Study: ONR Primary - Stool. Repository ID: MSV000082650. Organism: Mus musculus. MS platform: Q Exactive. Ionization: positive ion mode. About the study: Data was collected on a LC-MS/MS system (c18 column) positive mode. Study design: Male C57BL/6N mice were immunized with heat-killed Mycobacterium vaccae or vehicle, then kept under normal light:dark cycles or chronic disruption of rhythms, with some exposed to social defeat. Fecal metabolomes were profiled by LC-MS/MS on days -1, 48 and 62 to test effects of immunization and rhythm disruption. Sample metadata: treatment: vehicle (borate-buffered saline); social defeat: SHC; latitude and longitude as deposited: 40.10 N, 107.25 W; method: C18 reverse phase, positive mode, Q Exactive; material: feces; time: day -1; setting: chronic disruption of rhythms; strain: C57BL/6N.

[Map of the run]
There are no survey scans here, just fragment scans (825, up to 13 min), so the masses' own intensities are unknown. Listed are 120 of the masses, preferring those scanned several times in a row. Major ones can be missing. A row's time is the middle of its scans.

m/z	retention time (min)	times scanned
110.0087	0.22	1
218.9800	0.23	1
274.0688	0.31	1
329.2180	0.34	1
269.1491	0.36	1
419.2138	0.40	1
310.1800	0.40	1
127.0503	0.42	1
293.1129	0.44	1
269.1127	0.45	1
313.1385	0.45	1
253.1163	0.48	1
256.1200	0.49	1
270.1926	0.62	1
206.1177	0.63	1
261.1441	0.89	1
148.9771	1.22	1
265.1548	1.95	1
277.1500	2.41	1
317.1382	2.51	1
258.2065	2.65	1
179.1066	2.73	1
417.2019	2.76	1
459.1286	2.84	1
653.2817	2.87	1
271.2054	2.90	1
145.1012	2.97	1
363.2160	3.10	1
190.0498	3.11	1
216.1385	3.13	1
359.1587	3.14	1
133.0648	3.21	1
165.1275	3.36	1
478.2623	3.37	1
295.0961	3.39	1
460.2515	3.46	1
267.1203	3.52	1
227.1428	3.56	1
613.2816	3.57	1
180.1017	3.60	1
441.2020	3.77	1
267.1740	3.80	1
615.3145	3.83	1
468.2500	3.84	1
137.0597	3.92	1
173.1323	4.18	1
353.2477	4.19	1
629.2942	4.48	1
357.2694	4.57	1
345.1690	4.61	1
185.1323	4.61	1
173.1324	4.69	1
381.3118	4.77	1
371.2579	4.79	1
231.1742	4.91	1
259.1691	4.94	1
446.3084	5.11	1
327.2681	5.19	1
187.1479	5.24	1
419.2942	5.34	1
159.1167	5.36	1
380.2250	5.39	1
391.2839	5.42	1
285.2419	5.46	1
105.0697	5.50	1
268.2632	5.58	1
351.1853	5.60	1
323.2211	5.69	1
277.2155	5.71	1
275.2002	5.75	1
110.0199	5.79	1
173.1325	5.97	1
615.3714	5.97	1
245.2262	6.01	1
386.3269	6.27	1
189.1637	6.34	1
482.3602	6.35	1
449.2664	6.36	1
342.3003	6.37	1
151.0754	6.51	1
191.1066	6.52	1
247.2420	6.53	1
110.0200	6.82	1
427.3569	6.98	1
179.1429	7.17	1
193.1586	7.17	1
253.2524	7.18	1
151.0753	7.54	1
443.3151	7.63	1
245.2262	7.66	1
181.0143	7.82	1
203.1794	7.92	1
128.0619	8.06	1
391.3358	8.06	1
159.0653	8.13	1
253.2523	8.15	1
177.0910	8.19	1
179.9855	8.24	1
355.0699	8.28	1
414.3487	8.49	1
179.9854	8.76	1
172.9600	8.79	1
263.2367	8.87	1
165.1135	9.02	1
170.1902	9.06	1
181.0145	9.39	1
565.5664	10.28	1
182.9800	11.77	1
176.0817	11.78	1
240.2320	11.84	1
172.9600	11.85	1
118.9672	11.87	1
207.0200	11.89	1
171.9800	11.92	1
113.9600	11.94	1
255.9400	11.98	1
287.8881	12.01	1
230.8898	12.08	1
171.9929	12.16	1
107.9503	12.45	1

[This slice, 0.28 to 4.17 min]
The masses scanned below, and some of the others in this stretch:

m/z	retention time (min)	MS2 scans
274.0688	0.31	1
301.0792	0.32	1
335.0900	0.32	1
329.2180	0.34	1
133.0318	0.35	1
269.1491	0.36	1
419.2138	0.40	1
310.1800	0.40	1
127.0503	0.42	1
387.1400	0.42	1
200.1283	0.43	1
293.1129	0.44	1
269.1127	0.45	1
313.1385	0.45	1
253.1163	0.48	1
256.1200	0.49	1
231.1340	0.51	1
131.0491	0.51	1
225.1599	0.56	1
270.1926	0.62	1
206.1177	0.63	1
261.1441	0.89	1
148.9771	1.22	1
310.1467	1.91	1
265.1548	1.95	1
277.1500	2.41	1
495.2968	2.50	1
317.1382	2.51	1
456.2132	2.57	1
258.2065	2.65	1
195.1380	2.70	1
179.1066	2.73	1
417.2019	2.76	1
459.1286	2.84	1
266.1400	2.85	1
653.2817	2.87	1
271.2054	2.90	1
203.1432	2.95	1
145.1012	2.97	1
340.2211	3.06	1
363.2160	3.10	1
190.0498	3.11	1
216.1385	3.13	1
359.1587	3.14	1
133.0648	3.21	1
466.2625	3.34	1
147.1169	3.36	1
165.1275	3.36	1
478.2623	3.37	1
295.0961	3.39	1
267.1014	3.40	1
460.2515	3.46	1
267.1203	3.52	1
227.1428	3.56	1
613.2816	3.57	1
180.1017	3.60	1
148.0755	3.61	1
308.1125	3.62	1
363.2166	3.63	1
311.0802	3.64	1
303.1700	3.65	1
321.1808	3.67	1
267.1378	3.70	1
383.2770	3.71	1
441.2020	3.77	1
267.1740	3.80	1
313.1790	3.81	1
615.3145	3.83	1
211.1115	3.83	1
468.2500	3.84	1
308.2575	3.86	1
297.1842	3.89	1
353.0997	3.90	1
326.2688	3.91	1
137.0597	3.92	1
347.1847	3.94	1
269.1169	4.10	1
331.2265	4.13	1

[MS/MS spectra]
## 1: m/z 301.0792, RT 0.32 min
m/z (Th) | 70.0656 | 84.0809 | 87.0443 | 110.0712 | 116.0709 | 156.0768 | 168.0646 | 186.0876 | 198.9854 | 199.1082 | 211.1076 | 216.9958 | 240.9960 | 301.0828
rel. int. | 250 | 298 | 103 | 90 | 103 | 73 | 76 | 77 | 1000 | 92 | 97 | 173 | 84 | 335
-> By mass alone: 156.0768 C6H10N3O2+, 116.0709 C5H10NO2+, 110.0712 C5H8N3+, 87.0443 C4H7O2+, 84.0809 C5H10N+, 70.0656 C4H8N+.

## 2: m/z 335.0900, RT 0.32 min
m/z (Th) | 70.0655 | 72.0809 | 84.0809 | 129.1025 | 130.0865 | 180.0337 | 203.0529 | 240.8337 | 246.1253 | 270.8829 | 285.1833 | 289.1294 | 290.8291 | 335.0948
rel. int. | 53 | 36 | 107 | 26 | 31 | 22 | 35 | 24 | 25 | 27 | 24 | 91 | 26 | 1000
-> By mass alone: 130.0865 C6H12NO2+, 129.1025 C6H13N2O+, 84.0809 C5H10N+, 72.0809 C4H10N+, 70.0655 C4H8N+.

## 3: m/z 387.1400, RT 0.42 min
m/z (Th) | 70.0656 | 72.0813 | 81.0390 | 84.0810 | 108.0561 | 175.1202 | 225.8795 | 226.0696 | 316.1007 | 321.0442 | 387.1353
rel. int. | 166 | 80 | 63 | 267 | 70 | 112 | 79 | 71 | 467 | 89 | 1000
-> By mass alone: 84.0810 C5H10N+, 72.0813 C4H10N+, 70.0656 C4H8N+.

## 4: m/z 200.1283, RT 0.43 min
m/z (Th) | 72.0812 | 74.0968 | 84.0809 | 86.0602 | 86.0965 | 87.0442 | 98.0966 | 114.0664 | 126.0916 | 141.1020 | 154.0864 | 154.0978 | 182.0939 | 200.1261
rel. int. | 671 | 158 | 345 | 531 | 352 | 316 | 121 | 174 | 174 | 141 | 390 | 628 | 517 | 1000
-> Losses from the precursor: C2H6O to 154.0864. By mass alone: 154.0978 C7H12N3O+, 154.0864 C8H12NO2+, 126.0916 C7H12NO+, 98.0966 C6H12N+, 87.0442 C4H7O2+, 86.0965 C5H12N+, 86.0602 C4H8NO+, 84.0809 C5H10N+, 74.0968 C4H12N+, 72.0812 C4H10N+.

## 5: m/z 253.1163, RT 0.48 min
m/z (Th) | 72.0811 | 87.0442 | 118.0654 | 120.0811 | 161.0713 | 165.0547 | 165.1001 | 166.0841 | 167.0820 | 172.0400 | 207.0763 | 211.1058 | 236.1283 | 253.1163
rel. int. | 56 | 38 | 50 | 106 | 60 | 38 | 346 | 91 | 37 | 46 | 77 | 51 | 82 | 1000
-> Tentatively N,N'-Diacetyl-lysine, CC(=O)NCCCCC(NC(C)=O)C(=O)O (C10H18N2O4, [M+Na]+). Class: Carboxylic acids and derivatives.
Fragment ions:
m/z 253.1163 C10H18N2NaO4+ (precursor)
m/z 211.1058 C8H16N2NaO3+ loss of C2H2O
m/z 167.0820 C8H11N2O2+
m/z 166.0841 C7H13NNaO2+ loss of C3H5NO2
m/z 165.1001 C7H14N2NaO+ loss of C3H4O3
m/z 165.0547 C9H9O3+
m/z 161.0713 C9H9N2O+
m/z 120.0811 C8H10N+
m/z 118.0654 C8H8N+
m/z 87.0442 C4H7O2+ loss of C6H11N2NaO2
m/z 72.0811 C4H10N+ loss of C6H8NNaO4
Possible structures for C10H18N2O4 [M+Na]+ (probability):
N,N'-Diacetyl-lysine, CC(=O)NCCCCC(NC(C)=O)C(=O)O, p=0.69
not listed, p=0.31

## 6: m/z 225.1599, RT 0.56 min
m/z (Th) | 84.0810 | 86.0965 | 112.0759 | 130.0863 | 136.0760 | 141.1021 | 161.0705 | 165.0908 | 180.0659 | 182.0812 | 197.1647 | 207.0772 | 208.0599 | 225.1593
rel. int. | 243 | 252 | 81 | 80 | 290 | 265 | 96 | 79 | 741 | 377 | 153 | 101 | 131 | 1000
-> Best ion formula, uncertain: C12H21N2O2+. A better scan would help confirm this.

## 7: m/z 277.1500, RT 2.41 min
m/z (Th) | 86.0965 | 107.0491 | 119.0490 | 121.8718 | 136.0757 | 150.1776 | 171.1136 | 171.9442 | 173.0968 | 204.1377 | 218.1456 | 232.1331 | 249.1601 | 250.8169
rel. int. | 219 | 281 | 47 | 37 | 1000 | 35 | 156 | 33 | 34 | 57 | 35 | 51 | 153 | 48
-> By mass alone: 86.0965 C5H12N+. Tentative formulas, best first: C10H21N4O5+ 0.30.

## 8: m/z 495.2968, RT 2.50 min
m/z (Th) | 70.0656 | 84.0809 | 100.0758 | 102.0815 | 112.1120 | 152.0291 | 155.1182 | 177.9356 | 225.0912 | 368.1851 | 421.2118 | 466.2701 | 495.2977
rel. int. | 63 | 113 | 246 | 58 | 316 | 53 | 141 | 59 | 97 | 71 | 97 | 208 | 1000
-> Likely formula C28H38N4O4 ([M+H]+, ion C28H39N4O4+).
Fragment ions:
m/z 495.2977 C28H39N4O4+ (precursor)
m/z 466.2701 C27H36N3O4+ loss of CH3N
m/z 421.2118 C25H29N2O4+ loss of C3H10N2
m/z 368.1851 C22H26NO4+ loss of C6H13N3
m/z 225.0912 C15H13O2+
m/z 155.1182 C8H15N2O+
m/z 112.1120 C7H14N+
m/z 100.0758 C5H10NO+
m/z 84.0809 C5H10N+
m/z 70.0656 C4H8N+
Possible structures for C28H38N4O4 [M+H]+ (probability):
O=C1CC2NCCCNCCCCN(CCCN1)C(=O)CCc1ccc(O)c(c1)Oc1ccc2cc1 (in silico), p=0.13
O=C1CC(c2ccc(O)cc2)NCCCNCCCCN(C(=O)C=Cc2ccc(O)cc2)CCCN1, p=0.03
not listed, p=0.84

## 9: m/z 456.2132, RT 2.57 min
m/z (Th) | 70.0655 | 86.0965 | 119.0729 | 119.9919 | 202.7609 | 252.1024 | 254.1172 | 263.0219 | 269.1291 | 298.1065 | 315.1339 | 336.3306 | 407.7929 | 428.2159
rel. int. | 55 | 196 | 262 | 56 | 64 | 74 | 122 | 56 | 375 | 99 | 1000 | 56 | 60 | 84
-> [M+H]+ of C24H29N3O6; a weak lead is Renieramide, CC(C)CC1NC(=O)C(N)Cc2ccc(O)c(c2)Oc2ccc(cc2)CC(C(=O)O)NC1=O or something close to it.
Fragment ions:
m/z 315.1339 C17H19N2O4+ loss of C7H11NO2
m/z 298.1065 C17H16NO4+ loss of C7H14N2O2
m/z 269.1291 C16H17N2O2+ loss of C8H13NO4
m/z 254.1172 C16H16NO2+
m/z 252.1024 C16H14NO2+
m/z 119.9919 C2H2NO5+
m/z 119.0729 C8H9N+•
m/z 86.0965 C5H12N+
m/z 70.0655 C4H8N+
Possible structures for C24H29N3O6 [M+H]+ (probability):
Renieramide, CC(C)CC1NC(=O)C(N)Cc2ccc(O)c(c2)Oc2ccc(cc2)CC(C(=O)O)NC1=O, p=0.35
CCC(C)C1NC(=O)C(N)Cc2ccc(O)c(c2)Oc2ccc(cc2)CC(C(=O)O)NC1=O (in silico), p=0.07
not listed, p=0.58

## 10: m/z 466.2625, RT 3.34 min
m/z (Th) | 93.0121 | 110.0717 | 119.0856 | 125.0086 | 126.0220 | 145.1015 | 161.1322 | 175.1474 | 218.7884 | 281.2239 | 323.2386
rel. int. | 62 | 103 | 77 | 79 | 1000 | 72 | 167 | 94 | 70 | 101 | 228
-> By mass alone: 161.1322 C12H17+, 145.1015 C11H13+, 119.0856 C9H11+.

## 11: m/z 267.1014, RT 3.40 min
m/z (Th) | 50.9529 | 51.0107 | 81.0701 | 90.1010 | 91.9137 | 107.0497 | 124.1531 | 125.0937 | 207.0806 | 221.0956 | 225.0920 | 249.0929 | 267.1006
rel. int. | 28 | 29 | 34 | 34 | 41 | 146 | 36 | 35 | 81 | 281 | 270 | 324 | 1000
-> Composition C17H15O3+; not identified further.
Fragment ions:
m/z 267.1006 C17H15O3+ (precursor)
m/z 225.0920 C15H13O2+ loss of C2H2O
m/z 221.0956 C16H13O+ loss of CH2O2
m/z 207.0806 C15H11O+ loss of C2H4O2
m/z 107.0497 C7H7O+ loss of C10H8O2
m/z 81.0701 C6H9+ loss of C11H6O3

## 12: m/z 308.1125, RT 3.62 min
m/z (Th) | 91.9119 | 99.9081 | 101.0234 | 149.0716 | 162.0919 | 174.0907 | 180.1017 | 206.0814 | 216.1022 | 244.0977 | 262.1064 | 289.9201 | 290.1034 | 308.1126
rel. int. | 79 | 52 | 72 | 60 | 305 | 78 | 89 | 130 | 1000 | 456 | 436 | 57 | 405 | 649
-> Likely formula C15H17NO6 ([M+H]+, ion C15H18NO6+).
Fragment ions:
m/z 308.1126 C15H18NO6+ (precursor)
m/z 290.1034 C15H16NO5+ loss of H2O
m/z 244.0977 C14H14NO3+ loss of CH2O2 + H2O
m/z 216.1022 C13H14NO2+ loss of C2H4O4
m/z 206.0814 C11H12NO3+ loss of C4H6O3
m/z 180.1017 C10H14NO2+ loss of C5H4O4
m/z 174.0907 C11H12NO+ loss of C4H6O5
m/z 162.0919 C10H12NO+ loss of C5H6O5
m/z 101.0234 C4H5O3+

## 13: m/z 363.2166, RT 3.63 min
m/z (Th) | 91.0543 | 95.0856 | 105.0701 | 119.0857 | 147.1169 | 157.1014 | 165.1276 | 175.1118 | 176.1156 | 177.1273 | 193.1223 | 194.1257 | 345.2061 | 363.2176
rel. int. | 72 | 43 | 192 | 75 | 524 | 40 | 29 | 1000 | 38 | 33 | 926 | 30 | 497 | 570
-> Composition C21H31O5+; not identified further.
Fragment ions:
m/z 363.2176 C21H31O5+ (precursor)
m/z 345.2061 C21H29O4+ loss of H2O
m/z 193.1223 C12H17O2+ loss of C9H14O3
m/z 175.1118 C12H15O+ loss of C9H16O4
m/z 157.1014 C12H13+
m/z 147.1169 C11H15+
m/z 119.0857 C9H11+
m/z 105.0701 C8H9+
m/z 95.0856 C7H11+
m/z 91.0543 C7H7+

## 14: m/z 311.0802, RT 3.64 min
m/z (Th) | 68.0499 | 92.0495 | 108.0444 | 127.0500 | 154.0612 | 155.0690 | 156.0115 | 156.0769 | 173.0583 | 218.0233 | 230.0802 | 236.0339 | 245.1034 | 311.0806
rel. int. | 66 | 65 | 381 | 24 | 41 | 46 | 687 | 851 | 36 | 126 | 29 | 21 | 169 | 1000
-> [M+H]+ of Sulfadimethoxine (C12H14N4O4S); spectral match. COc1cc(NS(=O)(=O)c2ccc(N)cc2)nc(OC)n1.
Fragment ions:
m/z 311.0806 C12H15N4O4S+ (precursor)
m/z 245.1034 C12H13N4O2+ loss of H2O2S
m/z 218.0233 C6H8N3O4S+ loss of C6H7N
m/z 156.0769 C6H10N3O2+ loss of C6H5NO2S
m/z 156.0115 C6H6NO2S+ loss of C6H9N3O2
m/z 154.0612 C6H8N3O2+ loss of C6H7NO2S
m/z 127.0500 C5H7N2O2+ loss of C7H8N2O2S
m/z 108.0444 C6H6NO+
m/z 92.0495 C6H6N+

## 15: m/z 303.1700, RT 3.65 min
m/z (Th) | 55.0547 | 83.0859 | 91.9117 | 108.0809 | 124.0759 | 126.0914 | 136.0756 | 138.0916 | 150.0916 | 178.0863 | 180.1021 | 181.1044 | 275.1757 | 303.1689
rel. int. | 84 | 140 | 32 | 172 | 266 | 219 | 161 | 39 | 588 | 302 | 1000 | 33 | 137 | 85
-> Composition C17H23N2O3+; not identified further.
Fragment ions:
m/z 303.1689 C17H23N2O3+ (precursor)
m/z 275.1757 C16H23N2O2+ loss of CO
m/z 180.1021 C10H14NO2+ loss of C7H9NO
m/z 178.0863 C10H12NO2+ loss of C7H11NO
m/z 150.0916 C9H12NO+ loss of C8H11NO2
m/z 136.0756 C8H10NO+ loss of C9H13NO2
m/z 126.0914 C7H12NO+ loss of C10H11NO2
m/z 124.0759 C7H10NO+ loss of C10H13NO2
m/z 108.0809 C7H10N+ loss of C10H13NO3
m/z 83.0859 C6H11+
m/z 55.0547 C4H7+

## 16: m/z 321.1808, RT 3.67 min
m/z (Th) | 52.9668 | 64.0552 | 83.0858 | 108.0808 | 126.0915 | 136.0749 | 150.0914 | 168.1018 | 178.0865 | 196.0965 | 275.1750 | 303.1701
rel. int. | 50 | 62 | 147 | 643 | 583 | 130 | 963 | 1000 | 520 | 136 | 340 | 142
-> Likely formula C17H24N2O4 ([M+H]+, ion C17H25N2O4+).
Fragment ions:
m/z 303.1701 C17H23N2O3+ loss of H2O
m/z 275.1750 C16H23N2O2+ loss of CH2O2
m/z 196.0965 C10H14NO3+ loss of C7H11NO
m/z 178.0865 C10H12NO2+ loss of C7H13NO2
m/z 168.1018 C9H14NO2+ loss of C8H11NO2
m/z 150.0914 C9H12NO+ loss of C8H13NO3
m/z 136.0749 C8H10NO+ loss of C9H15NO3
m/z 126.0915 C7H12NO+ loss of C10H13NO3
m/z 108.0808 C7H10N+
m/z 83.0858 C6H11+

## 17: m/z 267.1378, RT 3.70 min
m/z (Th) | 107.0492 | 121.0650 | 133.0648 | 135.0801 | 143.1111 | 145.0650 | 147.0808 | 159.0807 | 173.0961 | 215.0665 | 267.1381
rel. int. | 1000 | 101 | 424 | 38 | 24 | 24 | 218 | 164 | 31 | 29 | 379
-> Composition C18H19O2+; not identified further.
Fragment ions:
m/z 267.1381 C18H19O2+ (precursor)
m/z 159.0807 C11H11O+ loss of C7H8O
m/z 147.0808 C10H11O+ loss of C8H8O
m/z 133.0648 C9H9O+ loss of C9H10O
m/z 121.0650 C8H9O+ loss of C10H10O
m/z 107.0492 C7H7O+ loss of C11H12O

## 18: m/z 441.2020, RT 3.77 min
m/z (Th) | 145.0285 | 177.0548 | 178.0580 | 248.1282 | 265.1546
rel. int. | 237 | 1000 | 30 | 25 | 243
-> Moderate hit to Diferuloyl putrescine, COc1cc(C=CC(=O)NCCCCNC(=O)C=Cc2ccc(O)c(OC)c2)ccc1O; C24H28N2O6 as [M+H]+. The formula is firmer than the structure. (Benzenoids > Phenols).
Fragment ions:
m/z 265.1546 C14H21N2O3+ loss of C10H8O3
m/z 248.1282 C14H18NO3+ loss of C10H11NO3
m/z 177.0548 C10H9O3+
m/z 145.0285 C9H5O2+

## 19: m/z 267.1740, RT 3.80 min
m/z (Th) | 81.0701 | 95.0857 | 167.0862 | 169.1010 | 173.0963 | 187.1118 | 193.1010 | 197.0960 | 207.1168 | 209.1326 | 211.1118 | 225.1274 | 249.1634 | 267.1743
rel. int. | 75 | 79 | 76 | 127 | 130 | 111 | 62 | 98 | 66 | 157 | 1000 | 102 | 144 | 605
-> Composition C19H23O+; not identified further.
Fragment ions:
m/z 267.1743 C19H23O+ (precursor)
m/z 249.1634 C19H21+ loss of H2O
m/z 225.1274 C16H17O+ loss of C3H6
m/z 211.1118 C15H15O+ loss of C4H8
m/z 209.1326 C16H17+ loss of C3H6O
m/z 207.1168 C16H15+ loss of C3H8O
m/z 197.0960 C14H13O+ loss of C5H10
m/z 193.1010 C15H13+ loss of C4H10O
m/z 187.1118 C13H15O+ loss of C6H8
m/z 173.0963 C12H13O+ loss of C7H10
m/z 169.1010 C13H13+ loss of C6H10O
m/z 167.0862 C13H11+ loss of C6H12O
m/z 95.0857 C7H11+ loss of C12H12O
m/z 81.0701 C6H9+ loss of C13H14O

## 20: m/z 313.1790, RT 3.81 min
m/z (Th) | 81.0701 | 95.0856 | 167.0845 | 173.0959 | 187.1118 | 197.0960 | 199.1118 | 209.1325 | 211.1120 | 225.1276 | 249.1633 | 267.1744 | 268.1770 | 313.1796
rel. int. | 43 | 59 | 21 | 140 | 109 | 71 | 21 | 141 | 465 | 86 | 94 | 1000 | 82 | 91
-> Composition C20H25O3+; not identified further.
Fragment ions:
m/z 313.1796 C20H25O3+ (precursor)
m/z 267.1744 C19H23O+ loss of CH2O2
m/z 249.1633 C19H21+ loss of CH2O2 + H2O
m/z 225.1276 C16H17O+ loss of C4H8O2
m/z 211.1120 C15H15O+ loss of C5H10O2
m/z 209.1325 C16H17+ loss of C4H8O3
m/z 197.0960 C14H13O+ loss of C6H12O2
m/z 187.1118 C13H15O+ loss of C7H10O2
m/z 173.0959 C12H13O+ loss of C8H12O2
m/z 95.0856 C7H11+
m/z 81.0701 C6H9+

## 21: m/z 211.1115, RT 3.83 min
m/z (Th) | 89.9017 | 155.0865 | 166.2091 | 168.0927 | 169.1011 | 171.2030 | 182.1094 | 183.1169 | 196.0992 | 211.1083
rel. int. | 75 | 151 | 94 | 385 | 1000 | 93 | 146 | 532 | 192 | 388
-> Composition C15H15O+; not identified further.
Fragment ions:
m/z 183.1169 C14H15+ loss of CO
m/z 182.1094 C14H14+•
m/z 169.1011 C13H13+ loss of C2H2O
m/z 168.0927 C13H12+•
m/z 155.0865 C12H11+ loss of C3H4O

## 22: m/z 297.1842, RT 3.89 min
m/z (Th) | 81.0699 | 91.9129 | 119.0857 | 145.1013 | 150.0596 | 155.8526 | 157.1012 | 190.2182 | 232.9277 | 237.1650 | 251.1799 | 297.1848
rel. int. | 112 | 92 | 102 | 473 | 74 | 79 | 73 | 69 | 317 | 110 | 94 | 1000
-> Best ion formula, uncertain: C20H25O2+.
Fragment ions:
m/z 297.1848 C20H25O2+ (precursor)
m/z 251.1799 C19H23+ loss of CH2O2
m/z 237.1650 C18H21+ loss of C2H4O2
m/z 157.1012 C12H13+ loss of C8H12O2
m/z 145.1013 C11H13+ loss of C9H12O2
m/z 119.0857 C9H11+ loss of C11H14O2
m/z 81.0699 C6H9+

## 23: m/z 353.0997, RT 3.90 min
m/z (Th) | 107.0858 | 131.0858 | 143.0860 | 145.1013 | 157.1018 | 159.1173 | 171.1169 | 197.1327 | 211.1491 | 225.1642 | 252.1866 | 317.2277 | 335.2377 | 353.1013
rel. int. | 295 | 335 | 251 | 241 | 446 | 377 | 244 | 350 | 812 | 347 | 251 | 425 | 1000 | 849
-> Best ion formula, uncertain: C18H18NaO6+. This ion alone may not settle the call.

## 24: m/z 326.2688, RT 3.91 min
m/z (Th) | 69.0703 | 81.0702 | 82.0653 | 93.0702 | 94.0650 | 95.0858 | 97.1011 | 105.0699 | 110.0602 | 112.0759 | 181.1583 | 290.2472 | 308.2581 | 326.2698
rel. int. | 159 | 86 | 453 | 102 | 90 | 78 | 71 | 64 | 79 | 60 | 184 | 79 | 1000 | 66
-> Composition C19H36NO3+; not identified further.
Fragment ions:
m/z 326.2698 C19H36NO3+ (precursor)
m/z 308.2581 C19H34NO2+ loss of H2O
m/z 290.2472 C19H32NO+ loss of 2 H2O
m/z 181.1583 C12H21O+ loss of C7H15NO2
m/z 112.0759 C6H10NO+
m/z 110.0602 C6H8NO+
m/z 105.0699 C8H9+
m/z 97.1011 C7H13+
m/z 95.0858 C7H11+
m/z 94.0650 C6H8N+
m/z 93.0702 C7H9+
m/z 82.0653 C5H8N+
m/z 81.0702 C6H9+
m/z 69.0703 C5H9+

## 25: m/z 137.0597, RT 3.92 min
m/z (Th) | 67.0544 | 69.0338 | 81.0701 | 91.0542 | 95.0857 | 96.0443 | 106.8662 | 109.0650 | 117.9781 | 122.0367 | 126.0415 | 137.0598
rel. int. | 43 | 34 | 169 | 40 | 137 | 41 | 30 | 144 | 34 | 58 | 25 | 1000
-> Composition C8H9O2+; not identified further.
Fragment ions:
m/z 137.0598 C8H9O2+ (precursor)
m/z 122.0367 C7H6O2+•
m/z 109.0650 C7H9O+ loss of CO
m/z 91.0542 C7H7+ loss of CH2O2
m/z 81.0701 C6H9+ loss of C2O2
m/z 69.0338 C4H5O+ loss of C4H4O
m/z 67.0544 C5H7+ loss of C3H2O2
Possible structures for C8H10O3 [M+H-H2O]+ (probability):
Hydroxytyrosol, OCCc1ccc(O)c(O)c1, p=0.06
Syringol, COc1cccc(OC)c1O, p=0.04
not listed, p=0.90

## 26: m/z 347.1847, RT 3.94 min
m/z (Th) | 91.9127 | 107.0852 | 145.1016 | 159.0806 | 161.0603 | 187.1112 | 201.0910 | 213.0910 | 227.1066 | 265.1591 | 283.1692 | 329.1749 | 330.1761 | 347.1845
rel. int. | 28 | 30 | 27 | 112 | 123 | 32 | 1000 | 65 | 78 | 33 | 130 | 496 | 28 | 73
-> Composition C20H27O5+; not identified further. Class: Prenol lipids.
Fragment ions:
m/z 347.1845 C20H27O5+ (precursor)
m/z 329.1749 C20H25O4+ loss of H2O
m/z 283.1692 C19H23O2+ loss of CH2O2 + H2O
m/z 227.1066 C15H15O2+ loss of C5H12O3
m/z 213.0910 C14H13O2+ loss of C6H14O3
m/z 201.0910 C13H13O2+ loss of C7H14O3
m/z 161.0603 C10H9O2+ loss of C10H18O3
m/z 159.0806 C11H11O+ loss of C9H16O4

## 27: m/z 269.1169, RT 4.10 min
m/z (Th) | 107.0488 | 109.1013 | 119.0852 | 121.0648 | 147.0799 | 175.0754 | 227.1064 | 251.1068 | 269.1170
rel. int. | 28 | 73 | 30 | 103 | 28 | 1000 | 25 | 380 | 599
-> Composition C17H17O3+; not identified further.
Fragment ions:
m/z 269.1170 C17H17O3+ (precursor)
m/z 251.1068 C17H15O2+ loss of H2O
m/z 175.0754 C11H11O2+ loss of C6H6O
m/z 121.0648 C8H9O+ loss of C9H8O2

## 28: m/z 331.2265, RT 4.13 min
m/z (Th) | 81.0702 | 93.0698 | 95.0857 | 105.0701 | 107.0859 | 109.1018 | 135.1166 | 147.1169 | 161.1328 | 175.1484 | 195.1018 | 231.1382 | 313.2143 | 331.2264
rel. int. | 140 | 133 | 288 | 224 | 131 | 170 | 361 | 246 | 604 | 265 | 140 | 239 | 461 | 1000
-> Composition C21H31O3+; not identified further.
Fragment ions:
m/z 331.2264 C21H31O3+ (precursor)
m/z 231.1382 C15H19O2+ loss of C6H12O
m/z 195.1018 C11H15O3+ loss of C10H16
m/z 175.1484 C13H19+ loss of C8H12O3
m/z 161.1328 C12H17+ loss of C9H14O3
m/z 147.1169 C11H15+ loss of C10H16O3
m/z 135.1166 C10H15+ loss of C11H16O3
m/z 109.1018 C8H13+
m/z 107.0859 C8H11+
m/z 105.0701 C8H9+
m/z 95.0857 C7H11+
m/z 93.0698 C7H9+
m/z 81.0702 C6H9+

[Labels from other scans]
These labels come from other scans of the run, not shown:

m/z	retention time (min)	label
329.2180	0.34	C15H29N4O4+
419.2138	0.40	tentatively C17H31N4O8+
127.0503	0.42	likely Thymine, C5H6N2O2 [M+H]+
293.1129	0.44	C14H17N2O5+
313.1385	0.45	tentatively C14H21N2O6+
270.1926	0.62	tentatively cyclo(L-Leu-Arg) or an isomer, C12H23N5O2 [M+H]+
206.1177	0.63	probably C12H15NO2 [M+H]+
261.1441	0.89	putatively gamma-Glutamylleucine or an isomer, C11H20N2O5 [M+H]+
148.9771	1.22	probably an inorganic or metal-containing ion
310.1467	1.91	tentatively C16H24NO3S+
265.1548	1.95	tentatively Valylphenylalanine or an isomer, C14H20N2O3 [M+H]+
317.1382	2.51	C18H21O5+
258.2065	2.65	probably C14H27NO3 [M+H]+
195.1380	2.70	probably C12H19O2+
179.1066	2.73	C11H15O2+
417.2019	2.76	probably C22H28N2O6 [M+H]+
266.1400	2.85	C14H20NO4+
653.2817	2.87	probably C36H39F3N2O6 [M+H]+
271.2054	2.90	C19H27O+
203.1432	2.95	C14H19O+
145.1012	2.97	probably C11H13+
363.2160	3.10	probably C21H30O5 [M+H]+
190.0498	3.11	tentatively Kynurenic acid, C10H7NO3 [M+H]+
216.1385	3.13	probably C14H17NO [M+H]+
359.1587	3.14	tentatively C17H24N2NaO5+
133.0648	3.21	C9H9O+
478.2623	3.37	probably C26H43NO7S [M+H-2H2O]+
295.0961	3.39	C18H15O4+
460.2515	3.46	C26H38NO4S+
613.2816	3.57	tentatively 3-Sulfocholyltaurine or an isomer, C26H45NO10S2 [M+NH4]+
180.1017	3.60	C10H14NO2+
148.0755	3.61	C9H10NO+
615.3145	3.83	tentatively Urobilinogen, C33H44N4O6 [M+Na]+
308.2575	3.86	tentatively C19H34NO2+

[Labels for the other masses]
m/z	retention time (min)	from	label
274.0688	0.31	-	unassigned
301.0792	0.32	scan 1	unassigned
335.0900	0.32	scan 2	unassigned
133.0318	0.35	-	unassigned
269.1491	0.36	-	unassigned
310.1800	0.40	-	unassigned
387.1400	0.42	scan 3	unassigned
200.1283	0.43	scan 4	unassigned
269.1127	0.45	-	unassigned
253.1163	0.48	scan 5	tentatively N,N'-Diacetyl-lysine, C10H18N2O4 [M+Na]+
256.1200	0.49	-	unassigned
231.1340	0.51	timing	probably [M+H]+ of the molecule that gives 253.1163 (tentatively N,N'-Diacetyl-lysine)
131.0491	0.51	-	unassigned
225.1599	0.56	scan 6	tentatively C12H21N2O2+
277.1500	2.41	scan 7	unassigned
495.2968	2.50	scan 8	probably C28H38N4O4 [M+H]+
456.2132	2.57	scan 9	tentatively Renieramide or an isomer, C24H29N3O6 [M+H]+
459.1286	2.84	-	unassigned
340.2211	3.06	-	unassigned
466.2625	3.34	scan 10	unassigned
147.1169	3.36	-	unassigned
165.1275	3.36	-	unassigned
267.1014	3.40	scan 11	C17H15O3+
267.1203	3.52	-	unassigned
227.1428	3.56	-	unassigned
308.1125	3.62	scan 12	probably C15H17NO6 [M+H]+
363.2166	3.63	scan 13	C21H31O5+
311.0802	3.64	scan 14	putatively Sulfadimethoxine, C12H14N4O4S [M+H]+, often an added standard
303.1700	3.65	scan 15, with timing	probably [M+H-H2O]+ of the molecule that gives 321.1808 (C17H24N2O4)
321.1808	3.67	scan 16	probably C17H24N2O4 [M+H]+
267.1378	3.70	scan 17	C18H19O2+
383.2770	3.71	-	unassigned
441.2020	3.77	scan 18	tentatively Diferuloyl putrescine or an isomer, C24H28N2O6 [M+H]+
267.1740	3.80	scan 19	C19H23O+
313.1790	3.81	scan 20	C20H25O3+
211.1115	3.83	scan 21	C15H15O+
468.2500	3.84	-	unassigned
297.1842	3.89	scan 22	tentatively C20H25O2+
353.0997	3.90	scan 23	tentatively C18H18NaO6+
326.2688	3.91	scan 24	C19H36NO3+
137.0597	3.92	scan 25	C8H9O2+
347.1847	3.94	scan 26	C20H27O5+
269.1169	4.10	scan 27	C17H17O3+
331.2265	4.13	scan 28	C21H31O3+

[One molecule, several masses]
- At 0.48 min, 2 masses probably come from one molecule, tentatively N,N'-Diacetyl-lysine (C10H18N2O4): 253.1163 [M+Na]+ and 231.1340 [M+H]+.
- At 3.67 min, 2 masses probably come from one molecule, C17H24N2O4: 321.1808 [M+H]+ and 303.1700 [M+H-H2O]+.